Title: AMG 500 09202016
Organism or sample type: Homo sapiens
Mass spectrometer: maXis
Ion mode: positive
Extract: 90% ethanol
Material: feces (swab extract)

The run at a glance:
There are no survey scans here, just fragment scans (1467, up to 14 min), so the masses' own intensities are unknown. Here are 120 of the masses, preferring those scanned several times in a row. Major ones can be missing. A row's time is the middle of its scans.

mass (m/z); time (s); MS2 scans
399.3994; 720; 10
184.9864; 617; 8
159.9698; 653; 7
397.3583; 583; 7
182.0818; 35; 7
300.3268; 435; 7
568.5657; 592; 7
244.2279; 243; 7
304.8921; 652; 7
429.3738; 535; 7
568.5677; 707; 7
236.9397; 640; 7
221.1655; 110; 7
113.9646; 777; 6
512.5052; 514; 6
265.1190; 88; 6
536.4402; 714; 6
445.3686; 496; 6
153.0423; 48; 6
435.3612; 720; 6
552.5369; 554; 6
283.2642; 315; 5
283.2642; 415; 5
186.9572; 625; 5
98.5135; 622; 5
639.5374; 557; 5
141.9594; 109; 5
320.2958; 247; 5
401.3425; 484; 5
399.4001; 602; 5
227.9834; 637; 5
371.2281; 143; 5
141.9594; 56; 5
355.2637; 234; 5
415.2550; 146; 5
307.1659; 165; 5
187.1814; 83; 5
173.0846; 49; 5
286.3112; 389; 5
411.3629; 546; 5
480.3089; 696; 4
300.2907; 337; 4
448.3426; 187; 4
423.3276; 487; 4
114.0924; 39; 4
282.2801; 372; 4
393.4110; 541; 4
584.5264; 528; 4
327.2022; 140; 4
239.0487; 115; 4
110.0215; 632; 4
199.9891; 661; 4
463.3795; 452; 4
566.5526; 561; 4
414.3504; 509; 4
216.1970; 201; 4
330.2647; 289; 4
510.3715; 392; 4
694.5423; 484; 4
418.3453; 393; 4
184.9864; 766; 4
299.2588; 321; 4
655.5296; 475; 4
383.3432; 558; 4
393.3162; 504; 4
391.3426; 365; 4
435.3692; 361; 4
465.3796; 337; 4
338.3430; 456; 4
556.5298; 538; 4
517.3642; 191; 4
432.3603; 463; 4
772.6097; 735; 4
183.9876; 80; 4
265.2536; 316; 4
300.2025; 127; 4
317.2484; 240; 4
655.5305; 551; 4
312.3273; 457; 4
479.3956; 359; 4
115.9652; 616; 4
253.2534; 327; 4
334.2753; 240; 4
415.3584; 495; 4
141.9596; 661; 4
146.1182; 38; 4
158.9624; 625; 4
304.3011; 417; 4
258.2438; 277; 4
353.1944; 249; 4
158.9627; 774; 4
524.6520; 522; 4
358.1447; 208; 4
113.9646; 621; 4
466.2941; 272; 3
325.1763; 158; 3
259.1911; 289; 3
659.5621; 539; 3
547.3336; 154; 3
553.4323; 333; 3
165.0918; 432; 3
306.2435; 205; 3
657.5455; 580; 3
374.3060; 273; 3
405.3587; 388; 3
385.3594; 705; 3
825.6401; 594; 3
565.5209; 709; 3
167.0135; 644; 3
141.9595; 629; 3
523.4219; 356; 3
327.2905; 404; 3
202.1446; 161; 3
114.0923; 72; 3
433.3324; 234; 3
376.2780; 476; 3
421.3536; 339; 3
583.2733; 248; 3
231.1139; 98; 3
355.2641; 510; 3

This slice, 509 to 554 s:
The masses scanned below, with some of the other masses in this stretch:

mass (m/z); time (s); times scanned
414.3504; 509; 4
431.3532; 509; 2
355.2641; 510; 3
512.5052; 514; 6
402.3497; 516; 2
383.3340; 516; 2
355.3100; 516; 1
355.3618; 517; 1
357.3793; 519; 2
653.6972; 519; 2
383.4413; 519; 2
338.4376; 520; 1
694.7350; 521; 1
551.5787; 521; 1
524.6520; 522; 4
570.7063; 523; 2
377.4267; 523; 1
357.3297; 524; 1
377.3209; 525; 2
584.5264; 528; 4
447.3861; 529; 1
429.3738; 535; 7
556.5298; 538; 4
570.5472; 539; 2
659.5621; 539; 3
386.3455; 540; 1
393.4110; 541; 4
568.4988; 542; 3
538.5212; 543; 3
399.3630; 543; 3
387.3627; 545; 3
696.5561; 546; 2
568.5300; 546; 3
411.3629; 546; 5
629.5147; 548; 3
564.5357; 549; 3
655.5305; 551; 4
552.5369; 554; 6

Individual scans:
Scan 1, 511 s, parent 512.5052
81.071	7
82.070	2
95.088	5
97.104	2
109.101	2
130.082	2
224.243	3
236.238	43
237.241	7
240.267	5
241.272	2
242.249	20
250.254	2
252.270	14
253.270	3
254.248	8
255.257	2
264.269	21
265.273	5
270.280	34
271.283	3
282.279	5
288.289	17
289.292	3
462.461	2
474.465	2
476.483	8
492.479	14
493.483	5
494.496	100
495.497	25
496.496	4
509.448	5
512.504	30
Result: Likely formula C32H65NO3 ([M+H]+, ion C32H66NO3+). Estimated probability 0.98. Class: Sphingolipids.
Peak formulas, by exact mass: 512.504 C32H66NO3+ precursor | 494.496 C32H64NO2+ loss of H2O | 476.483 C32H62NO+ loss of 2 H2O | 282.279 C18H36NO+ | 270.280 C17H36NO+ | 264.269 C18H34N+ | 254.248 C16H32NO+ | 252.270 C17H34N+ | 242.249 C15H32NO+ | 236.238 C16H30N+ | 81.071 C6H9+

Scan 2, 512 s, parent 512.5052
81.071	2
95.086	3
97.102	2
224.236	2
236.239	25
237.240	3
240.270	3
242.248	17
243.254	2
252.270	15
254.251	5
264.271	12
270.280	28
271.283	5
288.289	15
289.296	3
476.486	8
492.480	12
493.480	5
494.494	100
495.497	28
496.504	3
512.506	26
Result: Likely formula C32H65NO3 ([M+H]+, ion C32H66NO3+). Estimated probability 0.97.
Peak formulas, by exact mass: 512.506 C32H66NO3+ precursor | 494.494 C32H64NO2+ loss of H2O | 476.486 C32H62NO+ loss of 2 H2O | 270.280 C17H36NO+ | 264.271 C18H34N+ | 254.251 C16H32NO+ | 252.270 C17H34N+ | 242.248 C15H32NO+ | 236.239 C16H30N+

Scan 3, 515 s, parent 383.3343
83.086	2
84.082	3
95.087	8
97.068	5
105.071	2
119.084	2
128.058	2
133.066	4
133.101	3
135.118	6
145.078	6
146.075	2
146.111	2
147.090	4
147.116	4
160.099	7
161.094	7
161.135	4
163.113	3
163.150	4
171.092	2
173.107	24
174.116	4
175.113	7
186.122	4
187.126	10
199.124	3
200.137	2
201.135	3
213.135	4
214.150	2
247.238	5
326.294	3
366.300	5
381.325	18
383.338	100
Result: Low-mass fragments fit 171.092 C11H11N2+, 163.113 C11H15O+, 135.118 C10H15+, 133.101 C10H13+, 84.082 C5H10N+, 83.086 C6H11+.

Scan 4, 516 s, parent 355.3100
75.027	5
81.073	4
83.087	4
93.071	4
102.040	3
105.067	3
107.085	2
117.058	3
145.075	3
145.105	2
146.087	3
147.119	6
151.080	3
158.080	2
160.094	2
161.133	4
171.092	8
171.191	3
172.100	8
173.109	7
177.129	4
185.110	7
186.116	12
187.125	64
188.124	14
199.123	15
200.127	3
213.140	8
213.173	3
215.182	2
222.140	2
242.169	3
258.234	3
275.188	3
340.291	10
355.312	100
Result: Best ion formula, uncertain: C22H40N2Na+. Another ion of the same compound would help confirm this.

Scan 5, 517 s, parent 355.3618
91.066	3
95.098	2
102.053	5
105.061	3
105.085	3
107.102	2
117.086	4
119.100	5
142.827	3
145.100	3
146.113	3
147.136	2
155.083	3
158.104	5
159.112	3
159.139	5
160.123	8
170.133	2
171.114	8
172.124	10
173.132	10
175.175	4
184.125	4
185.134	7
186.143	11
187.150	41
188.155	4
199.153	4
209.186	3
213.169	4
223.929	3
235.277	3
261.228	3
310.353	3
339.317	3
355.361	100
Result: Low-mass fragments fit 155.083 C7H11N2O2+.

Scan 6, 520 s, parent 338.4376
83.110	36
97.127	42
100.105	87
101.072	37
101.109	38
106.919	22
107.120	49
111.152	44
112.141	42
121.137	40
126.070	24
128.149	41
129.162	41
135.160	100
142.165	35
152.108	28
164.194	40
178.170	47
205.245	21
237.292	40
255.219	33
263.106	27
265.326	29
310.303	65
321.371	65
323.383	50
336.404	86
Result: Low-mass fragments fit 101.072 C4H9N2O+.

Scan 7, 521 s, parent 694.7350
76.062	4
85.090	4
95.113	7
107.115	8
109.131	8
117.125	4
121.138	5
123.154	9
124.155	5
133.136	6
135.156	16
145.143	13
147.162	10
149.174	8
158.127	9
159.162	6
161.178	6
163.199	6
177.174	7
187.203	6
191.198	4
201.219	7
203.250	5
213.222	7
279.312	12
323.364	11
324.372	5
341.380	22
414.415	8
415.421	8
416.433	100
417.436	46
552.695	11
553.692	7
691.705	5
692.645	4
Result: Low-mass fragments fit 161.178 C7H21N4+, 159.162 C7H19N4+, 147.162 C6H19N4+.

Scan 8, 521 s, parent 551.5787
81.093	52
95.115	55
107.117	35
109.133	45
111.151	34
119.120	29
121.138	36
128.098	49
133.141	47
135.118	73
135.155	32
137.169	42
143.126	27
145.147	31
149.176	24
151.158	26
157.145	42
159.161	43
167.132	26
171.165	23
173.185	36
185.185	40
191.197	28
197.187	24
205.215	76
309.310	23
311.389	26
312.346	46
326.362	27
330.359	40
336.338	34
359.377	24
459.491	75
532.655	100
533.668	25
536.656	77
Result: Low-mass fragments fit 159.161 C7H19N4+, 157.145 C7H17N4+, 135.118 C10H15+.

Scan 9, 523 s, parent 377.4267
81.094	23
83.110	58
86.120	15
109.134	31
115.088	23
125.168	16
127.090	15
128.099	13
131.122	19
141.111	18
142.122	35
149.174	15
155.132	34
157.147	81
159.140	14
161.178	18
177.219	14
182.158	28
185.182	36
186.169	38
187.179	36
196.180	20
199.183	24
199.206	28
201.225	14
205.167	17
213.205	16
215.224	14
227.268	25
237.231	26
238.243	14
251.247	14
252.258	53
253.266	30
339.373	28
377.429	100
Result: Low-mass fragments fit 161.178 C7H21N4+, 115.088 C5H11N2O+.

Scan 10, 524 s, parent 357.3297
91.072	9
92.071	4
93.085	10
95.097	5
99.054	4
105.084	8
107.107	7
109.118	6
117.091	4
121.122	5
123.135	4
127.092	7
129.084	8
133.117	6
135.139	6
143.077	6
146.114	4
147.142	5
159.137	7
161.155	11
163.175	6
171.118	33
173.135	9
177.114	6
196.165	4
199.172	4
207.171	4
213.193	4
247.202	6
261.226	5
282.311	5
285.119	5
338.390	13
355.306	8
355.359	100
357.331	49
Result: Low-mass fragments fit 171.118 C13H15+.

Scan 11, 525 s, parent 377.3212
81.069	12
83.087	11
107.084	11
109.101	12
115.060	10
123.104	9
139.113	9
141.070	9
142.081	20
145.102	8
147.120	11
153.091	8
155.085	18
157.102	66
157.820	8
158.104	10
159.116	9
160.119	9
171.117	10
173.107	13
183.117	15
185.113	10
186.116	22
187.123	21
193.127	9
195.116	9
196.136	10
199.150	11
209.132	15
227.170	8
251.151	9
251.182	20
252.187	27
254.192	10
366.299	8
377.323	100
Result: Best ion formula, uncertain: C28H41+.

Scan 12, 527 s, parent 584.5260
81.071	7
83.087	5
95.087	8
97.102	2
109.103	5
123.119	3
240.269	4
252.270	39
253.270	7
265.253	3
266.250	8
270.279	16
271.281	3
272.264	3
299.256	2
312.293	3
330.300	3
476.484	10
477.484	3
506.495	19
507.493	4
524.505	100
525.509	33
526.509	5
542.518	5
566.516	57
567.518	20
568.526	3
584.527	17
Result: Likely formula C35H69NO5 ([M+H]+, ion C35H70NO5+). Estimated probability 0.98.
Peak formulas, by exact mass: 584.527 C35H70NO5+ precursor | 566.516 C35H68NO4+ loss of H2O | 542.518 C33H68NO4+ loss of C2H2O | 524.505 C33H66NO3+ loss of C2H4O2 | 506.495 C33H64NO2+ loss of C2H6O3 | 476.484 C32H62NO+ | 270.279 C17H36NO+ | 266.250 C17H32NO+ | 252.270 C17H34N+ | 240.269 C16H34N+ | 109.103 C8H13+ | 95.087 C7H11+ | 81.071 C6H9+

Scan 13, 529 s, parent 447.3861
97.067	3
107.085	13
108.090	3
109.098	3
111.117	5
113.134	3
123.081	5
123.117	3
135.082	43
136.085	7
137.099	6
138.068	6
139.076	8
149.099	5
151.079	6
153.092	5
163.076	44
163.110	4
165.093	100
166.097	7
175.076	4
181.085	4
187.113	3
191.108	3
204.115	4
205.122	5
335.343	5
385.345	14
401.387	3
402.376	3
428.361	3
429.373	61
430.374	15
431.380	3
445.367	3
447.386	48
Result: Composition C29H51O3+; not identified further. Estimated probability 1.00. Class: Prenol lipids.
Peak formulas, by exact mass: 447.386 C29H51O3+ precursor | 429.373 C29H49O2+ loss of H2O | 175.076 C11H11O2+ | 165.093 C10H13O2+ | 163.076 C10H11O2+ | 153.092 C9H13O2+ | 139.076 C8H11O2+ | 135.082 C9H11O+ | 123.081 C8H11O+ | 111.117 C8H15+ | 107.085 C8H11+

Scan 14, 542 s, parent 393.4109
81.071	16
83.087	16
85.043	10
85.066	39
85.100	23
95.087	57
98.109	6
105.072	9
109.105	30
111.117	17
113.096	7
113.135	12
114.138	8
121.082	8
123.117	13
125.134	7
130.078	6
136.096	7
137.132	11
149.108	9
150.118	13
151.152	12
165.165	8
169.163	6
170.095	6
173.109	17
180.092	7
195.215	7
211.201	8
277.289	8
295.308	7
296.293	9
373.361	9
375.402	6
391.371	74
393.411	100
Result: Low-mass fragments fit 165.165 C12H21+, 149.108 C9H13N2+, 125.134 C9H17+, 111.117 C8H15+, 95.087 C7H11+, 81.071 C6H9+.

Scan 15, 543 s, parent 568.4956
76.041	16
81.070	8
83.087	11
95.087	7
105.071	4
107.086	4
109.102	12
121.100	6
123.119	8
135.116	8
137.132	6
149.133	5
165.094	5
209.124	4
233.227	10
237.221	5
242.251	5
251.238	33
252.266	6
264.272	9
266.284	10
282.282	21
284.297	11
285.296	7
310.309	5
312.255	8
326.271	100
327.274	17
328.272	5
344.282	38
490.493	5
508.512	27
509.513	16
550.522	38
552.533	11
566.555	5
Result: [M+H]+ of C34H65NO5; a weak lead is CC(C)CCCCCCCCCCCC(=O)OC(CCCCCCCCCCCC(C)C)CC(=O)NCC(=O)O or something close to it. Estimated probability 0.52. Class: Carboxylic acids and derivatives.
Ranked candidates for C34H65NO5 [M+H]+: 0.41 CC(C)CCCCCCCCCCCC(=O)OC(CCCCCCCCCCCC(C)C)CC(=O)NCC(=O)O | 0.59 something else
Peak formulas, by exact mass: 344.282 C19H38NO4+ | 326.271 C19H36NO3+ | 312.255 C18H34NO3+ | 284.297 C18H38NO+ | 282.282 C18H36NO+ | 264.272 C18H34N+ | 251.238 C17H31O+ | 237.221 C16H29O+ | 233.227 C17H29+ | 149.133 C11H17+ | 109.102 C8H13+ | 107.086 C8H11+ | 105.071 C8H9+ | 95.087 C7H11+ | 81.070 C6H9+

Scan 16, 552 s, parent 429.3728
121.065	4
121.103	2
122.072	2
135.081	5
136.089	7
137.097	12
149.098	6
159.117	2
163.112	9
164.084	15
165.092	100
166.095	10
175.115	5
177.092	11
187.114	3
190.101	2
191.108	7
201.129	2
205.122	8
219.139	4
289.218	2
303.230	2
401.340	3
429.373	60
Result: Likely formula C29H48O2 ([M+H]+, ion C29H49O2+). Estimated probability 0.73. Class: Prenol lipids.
Peak formulas, by exact mass: 429.373 C29H49O2+ precursor | 191.108 C12H15O2+ | 177.092 C11H13O2+ | 165.092 C10H13O2+ | 164.084 C10H12O2+• | 163.112 C11H15O+ | 149.098 C10H13O+ | 137.097 C9H13O+ | 135.081 C9H11O+ | 121.065 C8H9O+

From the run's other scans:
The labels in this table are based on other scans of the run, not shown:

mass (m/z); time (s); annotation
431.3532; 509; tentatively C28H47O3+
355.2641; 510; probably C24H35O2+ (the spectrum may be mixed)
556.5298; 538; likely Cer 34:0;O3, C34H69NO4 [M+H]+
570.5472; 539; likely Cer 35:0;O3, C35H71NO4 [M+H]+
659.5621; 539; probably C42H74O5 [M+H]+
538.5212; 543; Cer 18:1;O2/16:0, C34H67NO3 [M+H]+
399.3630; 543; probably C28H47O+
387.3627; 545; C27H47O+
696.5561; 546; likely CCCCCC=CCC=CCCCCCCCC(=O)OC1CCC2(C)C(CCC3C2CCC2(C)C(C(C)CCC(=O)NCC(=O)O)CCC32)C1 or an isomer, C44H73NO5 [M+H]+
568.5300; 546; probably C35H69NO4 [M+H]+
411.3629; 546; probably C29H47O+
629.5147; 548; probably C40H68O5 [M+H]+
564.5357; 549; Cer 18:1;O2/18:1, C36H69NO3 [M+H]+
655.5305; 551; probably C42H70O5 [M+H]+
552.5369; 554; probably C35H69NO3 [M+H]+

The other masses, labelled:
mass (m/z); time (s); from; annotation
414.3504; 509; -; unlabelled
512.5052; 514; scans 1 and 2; probably C32H65NO3 [M+H]+
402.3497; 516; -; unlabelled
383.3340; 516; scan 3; unlabelled
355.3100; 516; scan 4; tentatively C22H40N2Na+
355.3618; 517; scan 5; unlabelled
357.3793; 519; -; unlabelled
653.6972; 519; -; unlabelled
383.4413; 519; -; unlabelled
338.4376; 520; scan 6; unlabelled
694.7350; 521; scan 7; unlabelled
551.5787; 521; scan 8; unlabelled
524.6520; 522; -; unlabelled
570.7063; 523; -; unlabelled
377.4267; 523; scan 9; unlabelled
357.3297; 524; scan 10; unlabelled
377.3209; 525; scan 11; tentatively C28H41+
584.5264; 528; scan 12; probably C35H69NO5 [M+H]+
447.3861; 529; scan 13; C29H51O3+
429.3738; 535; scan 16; probably C29H48O2 [M+H]+
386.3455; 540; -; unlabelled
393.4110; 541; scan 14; unlabelled
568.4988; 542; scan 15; tentatively CC(C)CCCCCCCCCCCC(=O)OC(CCCCCCCCCCCC(C)C)CC(=O)NCC(=O)O or an isomer, C34H65NO5 [M+H]+